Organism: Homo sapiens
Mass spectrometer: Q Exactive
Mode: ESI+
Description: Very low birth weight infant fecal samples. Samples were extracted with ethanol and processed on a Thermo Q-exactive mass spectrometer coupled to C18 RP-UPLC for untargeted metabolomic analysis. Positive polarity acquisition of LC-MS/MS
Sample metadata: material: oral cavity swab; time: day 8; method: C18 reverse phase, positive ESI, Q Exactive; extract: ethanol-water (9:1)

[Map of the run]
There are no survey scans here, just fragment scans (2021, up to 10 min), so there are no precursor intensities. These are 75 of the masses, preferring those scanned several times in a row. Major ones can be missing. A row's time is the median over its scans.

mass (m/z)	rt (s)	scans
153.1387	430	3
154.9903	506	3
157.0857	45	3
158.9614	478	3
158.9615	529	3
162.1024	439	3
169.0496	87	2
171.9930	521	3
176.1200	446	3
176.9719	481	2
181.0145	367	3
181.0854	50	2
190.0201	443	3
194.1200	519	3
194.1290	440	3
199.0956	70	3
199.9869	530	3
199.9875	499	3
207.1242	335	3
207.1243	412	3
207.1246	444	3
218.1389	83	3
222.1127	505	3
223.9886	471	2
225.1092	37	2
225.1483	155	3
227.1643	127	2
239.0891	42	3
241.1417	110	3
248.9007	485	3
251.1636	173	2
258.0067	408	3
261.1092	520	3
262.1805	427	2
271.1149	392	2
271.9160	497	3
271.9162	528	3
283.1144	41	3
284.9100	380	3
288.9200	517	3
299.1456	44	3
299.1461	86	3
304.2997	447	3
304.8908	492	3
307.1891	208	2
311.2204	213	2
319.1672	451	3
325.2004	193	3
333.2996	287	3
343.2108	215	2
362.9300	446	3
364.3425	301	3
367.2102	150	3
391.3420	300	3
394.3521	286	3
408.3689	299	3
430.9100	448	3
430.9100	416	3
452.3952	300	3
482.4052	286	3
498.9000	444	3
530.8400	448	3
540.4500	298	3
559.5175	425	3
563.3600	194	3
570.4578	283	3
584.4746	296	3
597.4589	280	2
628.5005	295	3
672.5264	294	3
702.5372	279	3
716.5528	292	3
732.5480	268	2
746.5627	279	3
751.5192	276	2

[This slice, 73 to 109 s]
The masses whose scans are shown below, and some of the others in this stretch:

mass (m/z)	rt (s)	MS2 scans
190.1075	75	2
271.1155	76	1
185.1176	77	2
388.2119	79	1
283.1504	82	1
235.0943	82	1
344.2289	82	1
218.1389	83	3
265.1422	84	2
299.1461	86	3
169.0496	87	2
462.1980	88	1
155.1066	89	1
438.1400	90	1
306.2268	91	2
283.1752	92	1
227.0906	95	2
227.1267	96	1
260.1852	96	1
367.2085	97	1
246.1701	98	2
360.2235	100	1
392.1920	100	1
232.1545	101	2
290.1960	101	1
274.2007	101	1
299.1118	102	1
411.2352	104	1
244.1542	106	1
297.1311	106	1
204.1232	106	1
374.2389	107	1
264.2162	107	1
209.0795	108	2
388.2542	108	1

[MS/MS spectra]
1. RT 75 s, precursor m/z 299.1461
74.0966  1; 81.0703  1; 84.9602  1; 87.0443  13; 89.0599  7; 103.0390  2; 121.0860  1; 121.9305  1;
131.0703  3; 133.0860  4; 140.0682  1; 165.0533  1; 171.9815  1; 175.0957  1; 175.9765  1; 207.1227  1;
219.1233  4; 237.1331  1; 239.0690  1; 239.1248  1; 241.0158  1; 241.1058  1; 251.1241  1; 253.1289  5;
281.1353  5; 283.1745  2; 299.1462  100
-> Ion C13H24NaO6+, likely [M+Na]+ of C13H24O6; structure open. This scan alone may not settle the call.
Assigned peaks:
m/z 81.0703 C6H9+
m/z 87.0443 C4H7O2+
m/z 89.0599 C4H9O2+
m/z 103.0390 C4H7O3+
m/z 121.0860 C5H13O3+
m/z 131.0703 C6H11O3+
m/z 133.0860 C6H13O3+
m/z 165.0533 C7H10NaO3+
m/z 175.0957 C8H15O4+
m/z 207.1227 C9H19O5+
m/z 219.1233 C10H19O5+
m/z 237.1331 C10H21O6+
m/z 239.1248 C11H20NaO4+
m/z 251.1241 C12H20NaO4+
m/z 281.1353 C13H22NaO5+
m/z 299.1462 C13H24NaO6+ (precursor)

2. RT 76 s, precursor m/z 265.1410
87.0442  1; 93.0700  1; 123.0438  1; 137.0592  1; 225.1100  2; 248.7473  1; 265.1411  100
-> Best ion formula, uncertain: C13H22NaO4+.
Candidates for C13H22O4 [M+Na]+, with the chance of each:
diethyl 2-methylcyclohexane-1,1-dicarboxylate, CCOC(=O)C1(C(=O)OCC)CCCCC1C (26%)
4-Octyl Itaconate, C=C(CC(=O)OCCCCCCCC)C(=O)O (7%)
something else (67%)
Assigned peaks:
m/z 87.0442 C4H7O2+
m/z 93.0700 C7H9+
m/z 123.0438 C7H7O2+
m/z 137.0592 C8H9O2+
m/z 225.1100 C10H18NaO4+
m/z 265.1411 C13H22NaO4+ (precursor)

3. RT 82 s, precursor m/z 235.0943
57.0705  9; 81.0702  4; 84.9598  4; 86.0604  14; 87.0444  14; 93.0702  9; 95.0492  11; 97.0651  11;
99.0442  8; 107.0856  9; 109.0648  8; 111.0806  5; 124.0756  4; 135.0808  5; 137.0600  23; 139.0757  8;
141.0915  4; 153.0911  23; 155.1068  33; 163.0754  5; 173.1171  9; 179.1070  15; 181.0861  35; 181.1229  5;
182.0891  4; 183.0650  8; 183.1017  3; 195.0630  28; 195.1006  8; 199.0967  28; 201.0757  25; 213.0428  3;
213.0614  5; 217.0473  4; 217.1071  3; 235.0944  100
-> Ion C11H16NaO4+, likely [M+Na]+ of C11H16O4; structure open. This scan alone may not settle the call.
Assigned peaks:
m/z 57.0705 C4H9+
m/z 81.0702 C6H9+
m/z 87.0444 C4H7O2+
m/z 93.0702 C7H9+
m/z 95.0492 C6H7O+
m/z 97.0651 C6H9O+
m/z 99.0442 C5H7O2+
m/z 107.0856 C8H11+
m/z 109.0648 C7H9O+
m/z 111.0806 C7H11O+
m/z 135.0808 C9H11O+
m/z 137.0600 C8H9O2+
m/z 139.0757 C8H11O2+
m/z 141.0915 C8H13O2+
m/z 153.0911 C9H13O2+
m/z 155.1068 C9H15O2+
m/z 163.0754 C10H11O2+
m/z 181.0861 C10H13O3+
m/z 183.0650 C9H11O4+
m/z 183.1017 C10H15O3+
m/z 195.0630 C8H12NaO4+
m/z 199.0967 C10H15O4+
m/z 235.0944 C11H16NaO4+ (precursor)

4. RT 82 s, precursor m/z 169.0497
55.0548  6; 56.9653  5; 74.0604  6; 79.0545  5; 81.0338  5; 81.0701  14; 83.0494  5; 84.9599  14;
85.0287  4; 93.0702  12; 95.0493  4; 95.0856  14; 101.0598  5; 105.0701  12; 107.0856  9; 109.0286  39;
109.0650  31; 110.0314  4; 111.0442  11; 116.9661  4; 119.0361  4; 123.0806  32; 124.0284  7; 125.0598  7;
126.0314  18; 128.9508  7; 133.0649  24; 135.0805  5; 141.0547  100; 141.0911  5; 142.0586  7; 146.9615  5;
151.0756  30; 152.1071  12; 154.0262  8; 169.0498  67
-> Ion C8H9O4+, likely [M+H]+ of C8H8O4; structure open.
Candidates for C8H8O4 [M+H]+, with the chance of each:
2,6-Dimethoxyquinone, COC1=CC(=O)C=C(OC)C1=O (18%)
2,5-Dimethoxy-1,4-benzoquinone, COC1=CC(=O)C(OC)=CC1=O (14%)
4,5-dimethoxycyclohexa-3,5-diene-1,2-dione, COC1=CC(=O)C(=O)C=C1OC (5%)
3,5-dimethoxycyclohexa-3,5-diene-1,2-dione, COC1=CC(=O)C(=O)C(OC)=C1 (4%)
something else (59%)
Assigned peaks:
m/z 55.0548 C4H7+
m/z 79.0545 C6H7+
m/z 81.0338 C5H5O+
m/z 81.0701 C6H9+
m/z 83.0494 C5H7O+
m/z 109.0286 C6H5O2+
m/z 111.0442 C6H7O2+
m/z 125.0598 C7H9O2+
m/z 126.0314 C6H6O3+•
m/z 141.0547 C7H9O3+
m/z 169.0498 C8H9O4+ (precursor)

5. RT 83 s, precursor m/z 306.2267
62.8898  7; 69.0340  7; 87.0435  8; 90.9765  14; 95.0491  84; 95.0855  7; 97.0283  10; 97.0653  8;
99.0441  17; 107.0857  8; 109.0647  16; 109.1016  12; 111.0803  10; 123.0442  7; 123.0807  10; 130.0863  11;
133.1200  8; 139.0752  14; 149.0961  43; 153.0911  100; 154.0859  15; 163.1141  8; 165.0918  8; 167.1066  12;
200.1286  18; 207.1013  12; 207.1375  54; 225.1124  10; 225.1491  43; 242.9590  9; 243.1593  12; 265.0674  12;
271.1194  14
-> Best ion formula, uncertain: C15H32NO5+. This scan alone may not settle the call.
Assigned peaks:
m/z 69.0340 C4H5O+
m/z 87.0435 C4H7O2+
m/z 95.0491 C6H7O+
m/z 95.0855 C7H11+
m/z 97.0283 C5H5O2+
m/z 97.0653 C6H9O+
m/z 99.0441 C5H7O2+
m/z 107.0857 C8H11+
m/z 109.0647 C7H9O+
m/z 109.1016 C8H13+
m/z 111.0803 C7H11O+
m/z 123.0442 C7H7O2+
m/z 139.0752 C8H11O2+
m/z 149.0961 C10H13O+
m/z 153.0911 C9H13O2+
m/z 154.0859 C8H12NO2+
m/z 165.0918 C10H13O2+
m/z 167.1066 C10H15O2+
m/z 207.1375 C13H19O2+
m/z 225.1491 C13H21O3+
m/z 243.1593 C13H23O4+

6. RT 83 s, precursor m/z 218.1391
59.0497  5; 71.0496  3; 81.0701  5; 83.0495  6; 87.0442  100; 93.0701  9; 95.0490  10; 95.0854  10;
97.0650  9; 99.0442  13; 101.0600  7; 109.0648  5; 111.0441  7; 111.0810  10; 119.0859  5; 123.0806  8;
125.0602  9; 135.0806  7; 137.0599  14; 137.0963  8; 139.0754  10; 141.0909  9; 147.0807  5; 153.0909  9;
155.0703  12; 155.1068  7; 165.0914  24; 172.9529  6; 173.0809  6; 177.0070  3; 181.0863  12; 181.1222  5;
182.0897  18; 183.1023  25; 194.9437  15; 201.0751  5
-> Ion C10H20NO4+, likely [M+NH4]+ of C10H16O4; structure open.
Assigned peaks:
m/z 59.0497 C3H7O+
m/z 81.0701 C6H9+
m/z 83.0495 C5H7O+
m/z 87.0442 C4H7O2+
m/z 93.0701 C7H9+
m/z 95.0490 C6H7O+
m/z 95.0854 C7H11+
m/z 97.0650 C6H9O+
m/z 99.0442 C5H7O2+
m/z 101.0600 C5H9O2+
m/z 109.0648 C7H9O+
m/z 111.0441 C6H7O2+
m/z 111.0810 C7H11O+
m/z 119.0859 C9H11+
m/z 125.0602 C7H9O2+
m/z 135.0806 C9H11O+
m/z 137.0599 C8H9O2+
m/z 137.0963 C9H13O+
m/z 139.0754 C8H11O2+
m/z 141.0909 C8H13O2+
m/z 147.0807 C10H11O+
m/z 153.0909 C9H13O2+
m/z 155.0703 C8H11O3+
m/z 155.1068 C9H15O2+
m/z 165.0914 C10H13O2+
m/z 173.0809 C8H13O4+
m/z 183.1023 C10H15O3+

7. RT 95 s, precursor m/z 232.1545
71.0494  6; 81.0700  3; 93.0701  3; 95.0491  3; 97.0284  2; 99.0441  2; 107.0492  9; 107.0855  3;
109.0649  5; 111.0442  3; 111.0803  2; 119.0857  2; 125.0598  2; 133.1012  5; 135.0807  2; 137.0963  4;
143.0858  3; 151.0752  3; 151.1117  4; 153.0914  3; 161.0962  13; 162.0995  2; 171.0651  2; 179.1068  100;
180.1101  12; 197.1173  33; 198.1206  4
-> Ion C11H22NO4+, likely [M+NH4]+ of C11H18O4; structure open.
Assigned peaks:
m/z 71.0494 C4H7O+
m/z 107.0492 C7H7O+
m/z 109.0649 C7H9O+
m/z 133.1012 C10H13+
m/z 137.0963 C9H13O+
m/z 161.0962 C11H13O+
m/z 179.1068 C11H15O2+
m/z 197.1173 C11H17O3+

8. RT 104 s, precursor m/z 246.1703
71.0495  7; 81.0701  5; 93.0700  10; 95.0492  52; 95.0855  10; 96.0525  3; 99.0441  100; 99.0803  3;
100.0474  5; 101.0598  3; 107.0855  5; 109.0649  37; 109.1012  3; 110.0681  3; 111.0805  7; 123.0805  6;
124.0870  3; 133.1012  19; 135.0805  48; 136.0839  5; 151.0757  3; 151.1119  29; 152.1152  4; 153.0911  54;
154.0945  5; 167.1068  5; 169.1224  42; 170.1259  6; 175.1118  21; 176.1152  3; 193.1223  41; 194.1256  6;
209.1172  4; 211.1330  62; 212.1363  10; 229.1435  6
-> Ion C12H24NO4+, likely [M+NH4]+ of C12H20O4; structure open.
Candidates for C12H20O4 [M+NH4]+, with the chance of each:
CC(=O)CCC(=O)CCCCCCC(=O)O (in silico) (11%)
something else (89%)
Assigned peaks:
m/z 71.0495 C4H7O+
m/z 81.0701 C6H9+
m/z 93.0700 C7H9+
m/z 95.0492 C6H7O+
m/z 95.0855 C7H11+
m/z 99.0441 C5H7O2+
m/z 107.0855 C8H11+
m/z 109.0649 C7H9O+
m/z 111.0805 C7H11O+
m/z 133.1012 C10H13+
m/z 135.0805 C9H11O+
m/z 151.1119 C10H15O+
m/z 153.0911 C9H13O2+
m/z 167.1068 C10H15O2+
m/z 169.1224 C10H17O2+
m/z 175.1118 C12H15O+
m/z 193.1223 C12H17O2+
m/z 211.1330 C12H19O3+
m/z 229.1435 C12H21O4+

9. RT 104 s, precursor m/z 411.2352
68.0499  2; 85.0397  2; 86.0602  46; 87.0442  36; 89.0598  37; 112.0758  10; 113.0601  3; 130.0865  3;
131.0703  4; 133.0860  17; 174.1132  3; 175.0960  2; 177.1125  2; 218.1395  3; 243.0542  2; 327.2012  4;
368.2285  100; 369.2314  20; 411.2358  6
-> Losses from the precursor: HNCO to 368.2285. Fragments with one fitting formula: 89.0598 C4H9O2+, 87.0442 C4H7O2+, 86.0602 C4H8NO+. Possible markers: 89.0598 (polyethylene glycol unit).

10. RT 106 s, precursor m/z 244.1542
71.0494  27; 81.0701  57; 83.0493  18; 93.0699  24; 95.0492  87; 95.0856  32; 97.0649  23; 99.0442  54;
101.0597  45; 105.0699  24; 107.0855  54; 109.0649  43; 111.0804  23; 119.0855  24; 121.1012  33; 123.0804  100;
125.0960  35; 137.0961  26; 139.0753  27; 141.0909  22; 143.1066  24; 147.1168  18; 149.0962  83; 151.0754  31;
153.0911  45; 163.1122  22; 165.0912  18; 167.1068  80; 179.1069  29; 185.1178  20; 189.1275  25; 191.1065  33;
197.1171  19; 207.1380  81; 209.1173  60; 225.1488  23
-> Ion C12H22NO4+, likely [M+NH4]+ of C12H18O4; structure open.
Assigned peaks:
m/z 71.0494 C4H7O+
m/z 81.0701 C6H9+
m/z 83.0493 C5H7O+
m/z 93.0699 C7H9+
m/z 95.0492 C6H7O+
m/z 95.0856 C7H11+
m/z 97.0649 C6H9O+
m/z 99.0442 C5H7O2+
m/z 101.0597 C5H9O2+
m/z 105.0699 C8H9+
m/z 107.0855 C8H11+
m/z 109.0649 C7H9O+
m/z 111.0804 C7H11O+
m/z 119.0855 C9H11+
m/z 121.1012 C9H13+
m/z 125.0960 C8H13O+
m/z 137.0961 C9H13O+
m/z 139.0753 C8H11O2+
m/z 141.0909 C8H13O2+
m/z 143.1066 C8H15O2+
m/z 147.1168 C11H15+
m/z 149.0962 C10H13O+
m/z 151.0754 C9H11O2+
m/z 153.0911 C9H13O2+
m/z 163.1122 C11H15O+
m/z 165.0912 C10H13O2+
m/z 167.1068 C10H15O2+
m/z 179.1069 C11H15O2+
m/z 185.1178 C10H17O3+
m/z 191.1065 C12H15O2+
m/z 197.1171 C11H17O3+
m/z 209.1173 C12H17O3+

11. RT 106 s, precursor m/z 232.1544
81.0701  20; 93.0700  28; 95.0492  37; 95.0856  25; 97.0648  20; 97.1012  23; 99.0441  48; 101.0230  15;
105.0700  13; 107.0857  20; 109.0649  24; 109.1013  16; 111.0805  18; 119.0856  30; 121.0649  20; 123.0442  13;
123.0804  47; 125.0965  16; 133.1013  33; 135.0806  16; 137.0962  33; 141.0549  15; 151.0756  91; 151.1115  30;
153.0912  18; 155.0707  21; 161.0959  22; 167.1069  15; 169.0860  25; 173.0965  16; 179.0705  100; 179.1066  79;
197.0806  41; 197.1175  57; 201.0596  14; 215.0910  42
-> Ion C11H22NO4+, likely [M+NH4]+ of C11H18O4; structure open.
Assigned peaks:
m/z 81.0701 C6H9+
m/z 93.0700 C7H9+
m/z 95.0492 C6H7O+
m/z 95.0856 C7H11+
m/z 97.0648 C6H9O+
m/z 97.1012 C7H13+
m/z 99.0441 C5H7O2+
m/z 101.0230 C4H5O3+
m/z 105.0700 C8H9+
m/z 107.0857 C8H11+
m/z 109.0649 C7H9O+
m/z 109.1013 C8H13+
m/z 111.0805 C7H11O+
m/z 119.0856 C9H11+
m/z 121.0649 C8H9O+
m/z 123.0442 C7H7O2+
m/z 125.0965 C8H13O+
m/z 133.1013 C10H13+
m/z 135.0806 C9H11O+
m/z 137.0962 C9H13O+
m/z 151.0756 C9H11O2+
m/z 151.1115 C10H15O+
m/z 153.0912 C9H13O2+
m/z 155.0707 C8H11O3+
m/z 161.0959 C11H13O+
m/z 167.1069 C10H15O2+
m/z 169.0860 C9H13O3+
m/z 179.1066 C11H15O2+
m/z 197.1175 C11H17O3+

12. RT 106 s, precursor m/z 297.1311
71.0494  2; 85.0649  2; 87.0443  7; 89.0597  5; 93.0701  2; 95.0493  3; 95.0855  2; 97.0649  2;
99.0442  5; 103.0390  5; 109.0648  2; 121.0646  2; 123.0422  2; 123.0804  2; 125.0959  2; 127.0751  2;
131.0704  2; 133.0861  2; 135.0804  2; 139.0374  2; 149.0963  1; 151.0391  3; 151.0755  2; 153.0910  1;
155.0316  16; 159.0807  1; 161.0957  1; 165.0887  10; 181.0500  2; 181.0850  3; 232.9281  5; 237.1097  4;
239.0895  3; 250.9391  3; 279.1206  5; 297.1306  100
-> Ion C13H22NaO6+, likely [M+Na]+ of C13H22O6; structure open.
Assigned peaks:
m/z 71.0494 C4H7O+
m/z 85.0649 C5H9O+
m/z 87.0443 C4H7O2+
m/z 89.0597 C4H9O2+
m/z 93.0701 C7H9+
m/z 95.0493 C6H7O+
m/z 95.0855 C7H11+
m/z 97.0649 C6H9O+
m/z 99.0442 C5H7O2+
m/z 103.0390 C4H7O3+
m/z 109.0648 C7H9O+
m/z 121.0646 C8H9O+
m/z 123.0422 C5H8NaO2+
m/z 125.0959 C8H13O+
m/z 127.0751 C7H11O2+
m/z 131.0704 C6H11O3+
m/z 133.0861 C6H13O3+
m/z 135.0804 C9H11O+
m/z 139.0374 C5H8NaO3+
m/z 149.0963 C10H13O+
m/z 151.0391 C8H7O3+
m/z 151.0755 C9H11O2+
m/z 153.0910 C9H13O2+
m/z 155.0316 C5H8NaO4+
m/z 159.0807 C11H11O+
m/z 161.0957 C11H13O+
m/z 165.0887 C8H14NaO2+
m/z 181.0850 C10H13O3+
m/z 237.1097 C11H18NaO4+
m/z 239.0895 C10H16NaO5+
m/z 279.1206 C13H20NaO5+
m/z 297.1306 C13H22NaO6+ (precursor)

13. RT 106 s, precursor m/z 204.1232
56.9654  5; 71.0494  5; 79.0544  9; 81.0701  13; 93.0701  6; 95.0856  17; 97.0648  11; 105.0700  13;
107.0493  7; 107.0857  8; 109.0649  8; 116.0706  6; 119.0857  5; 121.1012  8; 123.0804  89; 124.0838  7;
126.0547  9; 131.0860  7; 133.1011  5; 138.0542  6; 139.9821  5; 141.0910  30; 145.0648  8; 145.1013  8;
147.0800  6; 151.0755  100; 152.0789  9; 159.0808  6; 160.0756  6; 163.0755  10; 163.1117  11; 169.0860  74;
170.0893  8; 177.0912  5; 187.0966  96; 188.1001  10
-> Ion formula C9H18NO4+; adduct and structure open.
Assigned peaks:
m/z 71.0494 C4H7O+
m/z 79.0544 C6H7+
m/z 81.0701 C6H9+
m/z 93.0701 C7H9+
m/z 95.0856 C7H11+
m/z 97.0648 C6H9O+
m/z 105.0700 C8H9+
m/z 107.0493 C7H7O+
m/z 107.0857 C8H11+
m/z 109.0649 C7H9O+
m/z 141.0910 C8H13O2+
m/z 151.0755 C9H11O2+
m/z 169.0860 C9H13O3+
m/z 187.0966 C9H15O4+

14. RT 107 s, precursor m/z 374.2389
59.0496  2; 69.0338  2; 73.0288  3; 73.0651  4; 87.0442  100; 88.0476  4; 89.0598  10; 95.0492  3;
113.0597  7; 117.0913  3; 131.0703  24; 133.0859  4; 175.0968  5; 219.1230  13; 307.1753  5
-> Best ion formula, uncertain: C15H36NO9+.
Candidates for C15H32O9 [M+NH4]+, with the chance of each:
COC(O)COCCOCCOCCOCCOCCOCCO (41%)
something else (59%)
Assigned peaks:
m/z 87.0442 C4H7O2+
m/z 89.0598 C4H9O2+
m/z 113.0597 C6H9O2+
m/z 131.0703 C6H11O3+
m/z 133.0859 C6H13O3+
m/z 175.0968 C8H15O4+
m/z 307.1753 C14H27O7+

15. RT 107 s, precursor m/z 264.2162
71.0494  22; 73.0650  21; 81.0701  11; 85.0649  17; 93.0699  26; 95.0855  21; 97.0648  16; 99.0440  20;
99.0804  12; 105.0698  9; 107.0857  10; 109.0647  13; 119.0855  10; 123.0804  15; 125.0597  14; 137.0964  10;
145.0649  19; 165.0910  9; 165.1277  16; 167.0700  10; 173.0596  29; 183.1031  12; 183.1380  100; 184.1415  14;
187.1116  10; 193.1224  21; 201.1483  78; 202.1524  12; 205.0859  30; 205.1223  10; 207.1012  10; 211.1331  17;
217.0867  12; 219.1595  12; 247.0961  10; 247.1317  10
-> Ion C13H30NO4+, likely [M+NH4]+ of C13H26O4; structure open.
Assigned peaks:
m/z 71.0494 C4H7O+
m/z 73.0650 C4H9O+
m/z 81.0701 C6H9+
m/z 85.0649 C5H9O+
m/z 93.0699 C7H9+
m/z 95.0855 C7H11+
m/z 97.0648 C6H9O+
m/z 99.0440 C5H7O2+
m/z 99.0804 C6H11O+
m/z 105.0698 C8H9+
m/z 107.0857 C8H11+
m/z 109.0647 C7H9O+
m/z 119.0855 C9H11+
m/z 125.0597 C7H9O2+
m/z 137.0964 C9H13O+
m/z 165.1277 C11H17O+
m/z 183.1380 C11H19O2+
m/z 201.1483 C11H21O3+
m/z 219.1595 C11H23O4+

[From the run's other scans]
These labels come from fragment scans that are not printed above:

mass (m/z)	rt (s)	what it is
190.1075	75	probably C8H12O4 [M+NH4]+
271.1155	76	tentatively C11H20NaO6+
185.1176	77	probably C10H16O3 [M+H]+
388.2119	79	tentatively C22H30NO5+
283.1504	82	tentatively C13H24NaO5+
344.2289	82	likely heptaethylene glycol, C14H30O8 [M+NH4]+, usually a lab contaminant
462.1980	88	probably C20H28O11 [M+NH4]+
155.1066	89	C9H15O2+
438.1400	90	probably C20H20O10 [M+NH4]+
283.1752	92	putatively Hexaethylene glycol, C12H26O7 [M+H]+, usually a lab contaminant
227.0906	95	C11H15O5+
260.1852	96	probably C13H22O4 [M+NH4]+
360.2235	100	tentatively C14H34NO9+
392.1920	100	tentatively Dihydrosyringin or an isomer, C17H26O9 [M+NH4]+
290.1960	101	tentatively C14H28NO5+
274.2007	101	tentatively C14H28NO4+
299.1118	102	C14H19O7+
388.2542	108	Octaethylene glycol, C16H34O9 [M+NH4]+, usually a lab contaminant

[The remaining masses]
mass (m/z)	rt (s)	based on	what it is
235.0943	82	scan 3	probably C11H16O4 [M+Na]+
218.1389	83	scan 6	probably C10H16O4 [M+NH4]+
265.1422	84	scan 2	tentatively C13H22NaO4+
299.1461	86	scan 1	probably C13H24O6 [M+Na]+
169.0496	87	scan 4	probably C8H8O4 [M+H]+
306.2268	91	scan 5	tentatively C15H32NO5+
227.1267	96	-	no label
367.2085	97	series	likely an ethoxylated polymer, in a series with steps of C2H4O
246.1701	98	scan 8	probably C12H20O4 [M+NH4]+
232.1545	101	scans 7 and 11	probably C11H18O4 [M+NH4]+
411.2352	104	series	likely an ethoxylated polymer, in a series with steps of C2H4O
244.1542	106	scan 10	probably C12H18O4 [M+NH4]+
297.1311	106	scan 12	probably C13H22O6 [M+Na]+
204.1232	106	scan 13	C9H18NO4+
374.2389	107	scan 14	tentatively C15H36NO9+
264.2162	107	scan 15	probably C13H26O4 [M+NH4]+
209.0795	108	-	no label